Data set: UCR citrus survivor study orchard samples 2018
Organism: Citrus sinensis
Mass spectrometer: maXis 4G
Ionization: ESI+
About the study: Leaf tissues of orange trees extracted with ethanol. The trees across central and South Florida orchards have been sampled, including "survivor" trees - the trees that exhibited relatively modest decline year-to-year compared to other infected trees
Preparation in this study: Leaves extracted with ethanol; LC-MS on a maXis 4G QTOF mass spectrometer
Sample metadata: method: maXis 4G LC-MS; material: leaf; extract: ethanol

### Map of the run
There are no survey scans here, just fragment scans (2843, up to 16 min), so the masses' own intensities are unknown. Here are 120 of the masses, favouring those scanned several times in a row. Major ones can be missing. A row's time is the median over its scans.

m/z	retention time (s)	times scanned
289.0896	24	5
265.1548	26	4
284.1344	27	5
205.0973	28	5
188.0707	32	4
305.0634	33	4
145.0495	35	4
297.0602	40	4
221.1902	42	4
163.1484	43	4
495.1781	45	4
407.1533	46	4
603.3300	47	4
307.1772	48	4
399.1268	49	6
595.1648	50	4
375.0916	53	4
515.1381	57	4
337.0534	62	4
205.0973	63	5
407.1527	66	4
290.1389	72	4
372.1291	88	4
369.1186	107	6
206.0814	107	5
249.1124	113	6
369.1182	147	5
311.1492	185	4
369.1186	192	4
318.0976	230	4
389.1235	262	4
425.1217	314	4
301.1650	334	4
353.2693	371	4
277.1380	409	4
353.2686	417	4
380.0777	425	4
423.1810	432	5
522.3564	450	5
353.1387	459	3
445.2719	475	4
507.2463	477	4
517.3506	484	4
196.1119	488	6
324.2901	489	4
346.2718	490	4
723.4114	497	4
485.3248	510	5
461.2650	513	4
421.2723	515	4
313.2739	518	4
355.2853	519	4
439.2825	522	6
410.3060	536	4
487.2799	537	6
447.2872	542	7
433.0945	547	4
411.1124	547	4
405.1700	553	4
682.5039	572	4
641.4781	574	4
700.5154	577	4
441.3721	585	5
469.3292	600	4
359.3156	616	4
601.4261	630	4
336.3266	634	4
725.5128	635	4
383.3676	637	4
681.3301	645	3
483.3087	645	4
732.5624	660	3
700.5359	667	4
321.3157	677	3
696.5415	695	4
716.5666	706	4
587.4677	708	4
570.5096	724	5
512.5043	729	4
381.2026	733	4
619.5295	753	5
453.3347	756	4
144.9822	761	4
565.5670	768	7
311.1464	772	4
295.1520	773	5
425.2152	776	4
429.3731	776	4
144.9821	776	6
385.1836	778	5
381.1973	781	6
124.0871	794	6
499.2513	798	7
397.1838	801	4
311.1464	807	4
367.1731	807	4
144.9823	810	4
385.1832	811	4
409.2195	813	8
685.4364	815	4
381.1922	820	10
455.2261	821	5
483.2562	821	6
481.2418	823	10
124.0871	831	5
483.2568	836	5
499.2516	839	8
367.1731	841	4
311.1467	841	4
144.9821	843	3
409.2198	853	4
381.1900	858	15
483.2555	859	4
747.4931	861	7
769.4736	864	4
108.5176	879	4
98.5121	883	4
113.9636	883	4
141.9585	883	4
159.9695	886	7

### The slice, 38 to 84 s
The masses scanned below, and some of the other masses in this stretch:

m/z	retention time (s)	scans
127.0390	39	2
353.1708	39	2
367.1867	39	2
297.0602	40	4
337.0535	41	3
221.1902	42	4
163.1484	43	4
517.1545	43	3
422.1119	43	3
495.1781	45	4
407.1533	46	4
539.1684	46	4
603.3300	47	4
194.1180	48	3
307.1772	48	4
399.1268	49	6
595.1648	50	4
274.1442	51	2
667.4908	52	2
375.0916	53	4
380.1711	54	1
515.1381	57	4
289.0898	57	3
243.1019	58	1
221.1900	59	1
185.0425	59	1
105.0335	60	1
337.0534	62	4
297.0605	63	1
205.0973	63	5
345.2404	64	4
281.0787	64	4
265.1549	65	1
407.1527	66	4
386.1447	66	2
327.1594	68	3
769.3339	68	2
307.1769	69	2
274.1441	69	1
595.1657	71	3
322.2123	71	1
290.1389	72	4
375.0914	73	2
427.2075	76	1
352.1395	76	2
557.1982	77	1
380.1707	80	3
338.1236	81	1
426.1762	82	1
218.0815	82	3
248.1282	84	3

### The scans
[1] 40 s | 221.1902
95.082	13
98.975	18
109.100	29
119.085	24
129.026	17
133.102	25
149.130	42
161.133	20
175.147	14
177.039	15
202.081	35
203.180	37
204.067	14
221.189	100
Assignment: Ion formula C15H25O+; adduct and structure open.

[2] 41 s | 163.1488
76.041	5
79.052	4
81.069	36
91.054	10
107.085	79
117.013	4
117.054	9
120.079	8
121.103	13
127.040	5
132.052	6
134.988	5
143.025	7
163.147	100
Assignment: Ion formula C12H19+; adduct and structure open. This scan alone may not settle the call.
Annotated peaks:
81.069: C6H9+
91.054: C7H7+
107.085: C8H11+
163.147: C12H19+ (precursor)

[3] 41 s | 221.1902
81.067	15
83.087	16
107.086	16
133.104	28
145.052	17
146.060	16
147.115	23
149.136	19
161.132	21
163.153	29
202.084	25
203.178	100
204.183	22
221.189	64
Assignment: Ion formula C15H25O+; adduct and structure open. Some main peaks are unassigned, so the spectrum may be mixed.

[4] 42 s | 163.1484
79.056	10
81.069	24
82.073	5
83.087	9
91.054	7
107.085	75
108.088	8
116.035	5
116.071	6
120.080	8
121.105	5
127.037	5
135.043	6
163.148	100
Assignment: Losses from the precursor: C4H8 to 107.085. Small ions: 91.054 C7H7+. Formula: undetermined. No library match.

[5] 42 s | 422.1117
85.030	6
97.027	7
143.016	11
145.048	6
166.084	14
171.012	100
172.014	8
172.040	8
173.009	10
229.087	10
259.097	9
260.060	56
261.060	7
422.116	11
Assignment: Likely formula C16H23NO10S ([M+H]+, ion C16H24NO10S+).
Annotated peaks:
143.016: C6H7O2S+
171.012: C7H7O3S+
172.040: C10H6NO2+
173.009: C6H5O6+
259.097: C15H15O4+
260.060: C10H14NO5S+
422.116: C16H24NO10S+ (precursor)

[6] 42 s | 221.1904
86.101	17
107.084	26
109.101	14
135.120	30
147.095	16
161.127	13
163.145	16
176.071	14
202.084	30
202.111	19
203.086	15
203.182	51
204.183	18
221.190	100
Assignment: Ion formula C15H25O+; adduct and structure open.

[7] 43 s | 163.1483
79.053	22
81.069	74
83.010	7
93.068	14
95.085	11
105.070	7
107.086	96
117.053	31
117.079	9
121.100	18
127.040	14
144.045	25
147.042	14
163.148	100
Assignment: Ion formula C12H19+; adduct and structure open. This scan alone may not settle the call.
Annotated peaks:
81.069: C6H9+
95.085: C7H11+
105.070: C8H9+
107.086: C8H11+
121.100: C9H13+
163.148: C12H19+ (precursor)

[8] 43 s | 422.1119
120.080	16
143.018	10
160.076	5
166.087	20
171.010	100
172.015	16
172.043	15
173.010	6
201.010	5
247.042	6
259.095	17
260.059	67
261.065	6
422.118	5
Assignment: Likely formula C16H23NO10S ([M+H]+, ion C16H24NO10S+).
Annotated peaks:
160.076: C10H10NO+
166.087: C9H12NO2+
171.010: C7H7O3S+
172.043: C7H10NO2S+
247.042: C13H11O3S+
259.095: C15H15O4+
260.059: C10H14NO5S+

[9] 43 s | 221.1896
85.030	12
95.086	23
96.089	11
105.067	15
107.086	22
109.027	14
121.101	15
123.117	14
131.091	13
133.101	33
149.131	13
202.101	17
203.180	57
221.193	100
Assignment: Losses from the precursor: H2O to 203.180. Small ions: 133.101 C10H13+, 123.117 C9H15+, 121.101 C9H13+, 107.086 C8H11+, 95.086 C7H11+. Formula: undetermined. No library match.

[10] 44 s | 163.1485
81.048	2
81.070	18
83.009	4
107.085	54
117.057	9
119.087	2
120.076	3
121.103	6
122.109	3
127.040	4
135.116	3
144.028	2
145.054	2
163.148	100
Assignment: Ion formula C12H19+; adduct and structure open. This scan alone may not settle the call.
Annotated peaks:
81.070: C6H9+
107.085: C8H11+
135.116: C10H15+
163.148: C12H19+ (precursor)

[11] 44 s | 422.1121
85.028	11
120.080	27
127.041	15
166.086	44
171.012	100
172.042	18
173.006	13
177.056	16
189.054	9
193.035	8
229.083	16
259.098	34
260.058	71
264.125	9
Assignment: Ion formula probably C16H24NO10S+.
Annotated peaks:
85.028: C4H5O2+
120.080: C8H10N+
127.041: C9H5N+•
166.086: C9H12NO2+
171.012: C7H7O3S+
177.056: C10H9O3+
189.054: C11H9O3+
193.035: C6H9O7+
259.098: C15H15O4+
260.058: C10H14NO5S+

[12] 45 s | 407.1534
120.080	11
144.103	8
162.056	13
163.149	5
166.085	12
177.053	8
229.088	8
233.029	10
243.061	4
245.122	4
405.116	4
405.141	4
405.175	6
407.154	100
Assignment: Small ions: 120.080 C8H10N+. Commonly read as 120.080 (phenylalanine immonium), though other structures fit. Formula: undetermined. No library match.

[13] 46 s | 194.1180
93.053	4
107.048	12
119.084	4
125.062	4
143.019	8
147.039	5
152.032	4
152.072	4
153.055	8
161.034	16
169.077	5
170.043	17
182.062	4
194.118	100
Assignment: Ion formula probably C11H16NO2+.

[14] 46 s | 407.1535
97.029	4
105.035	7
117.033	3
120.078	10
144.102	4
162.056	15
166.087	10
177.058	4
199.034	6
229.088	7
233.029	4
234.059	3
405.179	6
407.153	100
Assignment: Small ions: 166.087 C9H12NO2+, 144.102 C7H14NO2+, 97.029 C5H5O2+. Formula: undetermined. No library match.

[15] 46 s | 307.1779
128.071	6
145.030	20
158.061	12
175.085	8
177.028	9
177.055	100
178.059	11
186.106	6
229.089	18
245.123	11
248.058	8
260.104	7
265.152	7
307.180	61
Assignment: Small ions: 128.071 C6H10NO2+. Formula: undetermined. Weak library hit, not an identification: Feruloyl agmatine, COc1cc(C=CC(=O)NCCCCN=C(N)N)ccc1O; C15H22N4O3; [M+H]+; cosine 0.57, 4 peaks.

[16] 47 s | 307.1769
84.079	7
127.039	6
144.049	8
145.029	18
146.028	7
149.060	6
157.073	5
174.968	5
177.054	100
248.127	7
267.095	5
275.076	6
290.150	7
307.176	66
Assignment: Likely formula C15H22N4O3 ([M+H]+, ion C15H23N4O3+). Class: Cinnamic acids and derivatives.
Candidates for C15H22N4O3 [M+H]+, with the chance of each:
Feruloyl agmatine, COc1cc(C=CC(=O)NCCCCNC(=N)N)ccc1O: 14%
other: 86%
Annotated peaks:
127.039: C6H7O3+
145.029: C9H5O2+
149.060: C9H9O2+
157.073: C5H9N4O2+
177.054: C10H9O3+
290.150: C15H20N3O3+
307.176: C15H23N4O3+ (precursor)

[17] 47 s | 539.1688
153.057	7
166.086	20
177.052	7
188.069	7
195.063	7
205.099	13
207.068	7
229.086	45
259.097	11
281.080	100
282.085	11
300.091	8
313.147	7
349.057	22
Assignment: Ion formula probably C30H28NaO8+.
Annotated peaks:
177.052: C8H10NaO3+
195.063: C8H12NaO4+
229.086: C14H13O3+
259.097: C15H15O4+
281.080: C17H13O4+

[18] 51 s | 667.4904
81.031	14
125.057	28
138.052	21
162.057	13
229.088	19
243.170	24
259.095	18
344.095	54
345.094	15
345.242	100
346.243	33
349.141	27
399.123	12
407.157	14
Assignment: Ion formula probably C40H68NaO6+. This scan alone may not settle the call.
Annotated peaks:
81.031: C3H6NaO+
125.057: C5H10NaO2+
259.095: C13H16NaO4+
345.242: C22H33O3+

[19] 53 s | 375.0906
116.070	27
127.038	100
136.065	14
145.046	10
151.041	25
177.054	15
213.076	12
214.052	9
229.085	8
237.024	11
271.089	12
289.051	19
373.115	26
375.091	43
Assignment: Ion formula probably C15H19O11+. This scan alone may not settle the call.
Annotated peaks:
127.038: C6H7O3+
177.054: C10H9O3+
213.076: C10H13O5+
229.085: C14H13O3+
237.024: C7H9O9+
375.091: C15H19O11+ (precursor)

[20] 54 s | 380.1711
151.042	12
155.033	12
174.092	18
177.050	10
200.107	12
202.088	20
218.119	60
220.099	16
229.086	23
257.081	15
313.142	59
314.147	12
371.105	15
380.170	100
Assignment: Losses from the precursor: C6H10O5 to 218.119, C6H12O6 to 200.107. Formula: undetermined. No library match.

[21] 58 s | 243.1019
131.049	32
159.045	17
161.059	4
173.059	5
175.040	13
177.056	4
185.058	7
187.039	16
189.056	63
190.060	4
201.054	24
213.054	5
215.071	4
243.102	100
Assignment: Likely formula C15H14O3 ([M+H]+, ion C15H15O3+). This scan alone may not settle the call.
Annotated peaks:
131.049: C9H7O+
161.059: C10H9O2+
173.059: C11H9O2+
175.040: C10H7O3+
187.039: C11H7O3+
189.056: C11H9O3+
201.054: C12H9O3+
213.054: C13H9O3+
215.071: C13H11O3+
243.102: C15H15O3+ (precursor)

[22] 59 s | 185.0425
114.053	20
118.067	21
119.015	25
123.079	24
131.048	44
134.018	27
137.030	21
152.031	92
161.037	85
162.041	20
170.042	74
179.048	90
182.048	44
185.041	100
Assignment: Formula: undetermined. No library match.

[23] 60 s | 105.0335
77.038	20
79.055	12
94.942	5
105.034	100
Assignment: Likely formula C7H4O ([M+H]+, ion C7H5O+).
Annotated peaks:
77.038: C6H5+
105.034: C7H5O+ (precursor)

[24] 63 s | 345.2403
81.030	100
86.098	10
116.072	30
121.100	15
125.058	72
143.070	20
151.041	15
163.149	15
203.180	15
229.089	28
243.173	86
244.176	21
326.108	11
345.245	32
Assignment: Small ions: 163.149 C12H19+, 143.070 C7H11O3+. Formula: undetermined. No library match.

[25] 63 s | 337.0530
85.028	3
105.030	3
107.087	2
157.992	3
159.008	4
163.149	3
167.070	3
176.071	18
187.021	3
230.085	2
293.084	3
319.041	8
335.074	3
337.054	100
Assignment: Ion formula probably C13H14NaO9+. This scan alone may not settle the call.

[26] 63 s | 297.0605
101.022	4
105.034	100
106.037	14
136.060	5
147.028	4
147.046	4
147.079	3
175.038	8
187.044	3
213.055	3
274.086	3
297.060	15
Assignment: Ion formula probably C13H13O8+. This scan alone may not settle the call.
Annotated peaks:
105.034: C7H5O+
147.028: C5H7O5+
175.038: C10H7O3+
297.060: C13H13O8+ (precursor)

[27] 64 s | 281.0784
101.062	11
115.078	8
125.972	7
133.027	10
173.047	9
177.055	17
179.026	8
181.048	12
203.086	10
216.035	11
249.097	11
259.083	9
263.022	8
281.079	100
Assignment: Ion formula probably C15H14NaO4+.

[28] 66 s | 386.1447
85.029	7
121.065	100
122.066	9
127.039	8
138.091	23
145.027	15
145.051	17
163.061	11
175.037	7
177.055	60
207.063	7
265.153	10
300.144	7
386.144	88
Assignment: Likely formula C17H23NO9 ([M+H]+, ion C17H24NO9+).
Candidates for C17H23NO9 [M+H]+, with the chance of each:
NCCc1ccc(OC2OC(COC(=O)CC(=O)O)C(O)C(O)C2O)cc1 (in silico): 21%
other: 79%
Annotated peaks:
85.029: C4H5O2+
121.065: C8H9O+
127.039: C6H7O3+
138.091: C8H12NO+
145.051: C9H7NO+•
177.055: C10H9O3+
300.144: C14H22NO6+
386.144: C17H24NO9+ (precursor)

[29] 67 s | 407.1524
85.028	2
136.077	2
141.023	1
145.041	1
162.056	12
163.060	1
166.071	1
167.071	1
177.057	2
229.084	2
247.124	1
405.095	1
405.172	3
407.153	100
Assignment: Small ions: 167.071 C9H11O3+, 85.028 C4H5O2+. Formula: undetermined. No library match.

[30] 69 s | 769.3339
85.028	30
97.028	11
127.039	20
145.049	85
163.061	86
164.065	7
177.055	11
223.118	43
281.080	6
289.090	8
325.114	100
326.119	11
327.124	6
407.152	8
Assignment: Small ions: 127.039 C6H7O3+, 97.028 C5H5O2+, 85.028 C4H5O2+. Formula: undetermined. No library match.

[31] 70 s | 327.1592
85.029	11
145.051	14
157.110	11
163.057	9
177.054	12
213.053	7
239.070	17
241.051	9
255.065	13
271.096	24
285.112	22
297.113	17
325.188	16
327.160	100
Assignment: Losses from the precursor: C3H6 to 285.112, C4H8 to 271.096. Formula: undetermined. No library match.

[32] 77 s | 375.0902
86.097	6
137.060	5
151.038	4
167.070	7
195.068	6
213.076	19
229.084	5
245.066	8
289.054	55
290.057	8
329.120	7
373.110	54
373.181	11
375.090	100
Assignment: Small ions: 137.060 C8H9O2+. Formula: undetermined. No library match.

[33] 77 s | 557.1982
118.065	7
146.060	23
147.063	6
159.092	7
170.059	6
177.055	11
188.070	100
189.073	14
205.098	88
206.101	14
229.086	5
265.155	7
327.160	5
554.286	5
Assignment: Small ions: 159.092 C10H11N2+, 118.065 C8H8N+. Formula: undetermined. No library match.

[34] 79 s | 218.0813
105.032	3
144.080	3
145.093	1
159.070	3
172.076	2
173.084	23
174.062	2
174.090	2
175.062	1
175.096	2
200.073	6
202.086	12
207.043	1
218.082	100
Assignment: Ion formula C12H12NO3+; adduct and structure open. This scan alone may not settle the call.

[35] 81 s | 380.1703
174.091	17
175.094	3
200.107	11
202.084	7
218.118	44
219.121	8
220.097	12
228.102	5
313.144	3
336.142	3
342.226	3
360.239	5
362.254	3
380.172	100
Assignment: Likely formula C19H25NO7 ([M+H]+, ion C19H26NO7+).
Annotated peaks:
174.091: C11H12NO+
200.107: C13H14NO+
218.118: C13H16NO2+
220.097: C12H14NO3+
228.102: C14H14NO2+
380.172: C19H26NO7+ (precursor)

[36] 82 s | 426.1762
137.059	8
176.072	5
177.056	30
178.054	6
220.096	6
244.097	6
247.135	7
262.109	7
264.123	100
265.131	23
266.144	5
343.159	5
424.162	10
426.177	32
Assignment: Likely formula C20H27NO9 ([M+H]+, ion C20H28NO9+).
Annotated peaks:
137.059: C8H9O2+
244.097: C14H14NO3+
264.123: C14H18NO4+
265.131: C14H19NO4+•
426.177: C20H28NO9+ (precursor)

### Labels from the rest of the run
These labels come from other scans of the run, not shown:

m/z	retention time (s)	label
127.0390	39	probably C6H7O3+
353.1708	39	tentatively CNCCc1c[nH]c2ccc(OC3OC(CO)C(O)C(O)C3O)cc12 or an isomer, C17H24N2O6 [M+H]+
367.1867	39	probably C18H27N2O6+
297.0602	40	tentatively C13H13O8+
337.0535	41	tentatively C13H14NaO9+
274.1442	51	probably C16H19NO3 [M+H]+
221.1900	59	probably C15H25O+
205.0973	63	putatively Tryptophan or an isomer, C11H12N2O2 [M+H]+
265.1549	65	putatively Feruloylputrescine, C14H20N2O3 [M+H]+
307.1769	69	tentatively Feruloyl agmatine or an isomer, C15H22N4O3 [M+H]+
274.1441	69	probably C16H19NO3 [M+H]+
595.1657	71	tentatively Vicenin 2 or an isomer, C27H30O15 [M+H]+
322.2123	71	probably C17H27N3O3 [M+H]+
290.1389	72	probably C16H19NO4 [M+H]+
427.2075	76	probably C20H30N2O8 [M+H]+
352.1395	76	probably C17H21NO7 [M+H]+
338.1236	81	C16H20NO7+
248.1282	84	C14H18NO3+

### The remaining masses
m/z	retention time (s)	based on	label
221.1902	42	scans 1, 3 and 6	probably C15H25O+
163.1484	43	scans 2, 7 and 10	probably C12H19+
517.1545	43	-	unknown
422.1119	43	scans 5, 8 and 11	probably C16H23NO10S [M+H]+
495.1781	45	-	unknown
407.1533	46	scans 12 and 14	unknown
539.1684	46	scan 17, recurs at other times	tentatively C30H28NaO8+ (perhaps background, or a peak's tail)
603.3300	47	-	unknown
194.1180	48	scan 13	tentatively C11H16NO2+
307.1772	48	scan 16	probably C15H22N4O3 [M+H]+
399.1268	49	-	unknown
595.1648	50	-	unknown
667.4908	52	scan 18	tentatively C40H68NaO6+
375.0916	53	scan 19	tentatively C15H19O11+
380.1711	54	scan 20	unknown
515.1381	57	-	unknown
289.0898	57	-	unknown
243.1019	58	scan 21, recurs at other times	probably C15H14O3 [M+H]+ (perhaps background, or a peak's tail)
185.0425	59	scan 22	unknown
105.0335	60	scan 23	probably C7H4O [M+H]+
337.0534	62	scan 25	tentatively C13H14NaO9+
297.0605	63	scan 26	tentatively C13H13O8+
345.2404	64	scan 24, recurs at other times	unknown (perhaps background, or a peak's tail)
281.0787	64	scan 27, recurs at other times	tentatively C15H14NaO4+ (perhaps background, or a peak's tail)
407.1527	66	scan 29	unknown
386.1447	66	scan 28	probably C17H23NO9 [M+H]+
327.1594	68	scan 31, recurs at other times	unknown (perhaps background, or a peak's tail)
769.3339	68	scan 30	unknown
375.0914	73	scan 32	unknown
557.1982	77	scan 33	unknown
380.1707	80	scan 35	probably C19H25NO7 [M+H]+
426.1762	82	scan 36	probably C20H27NO9 [M+H]+
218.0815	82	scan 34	probably C12H12NO3+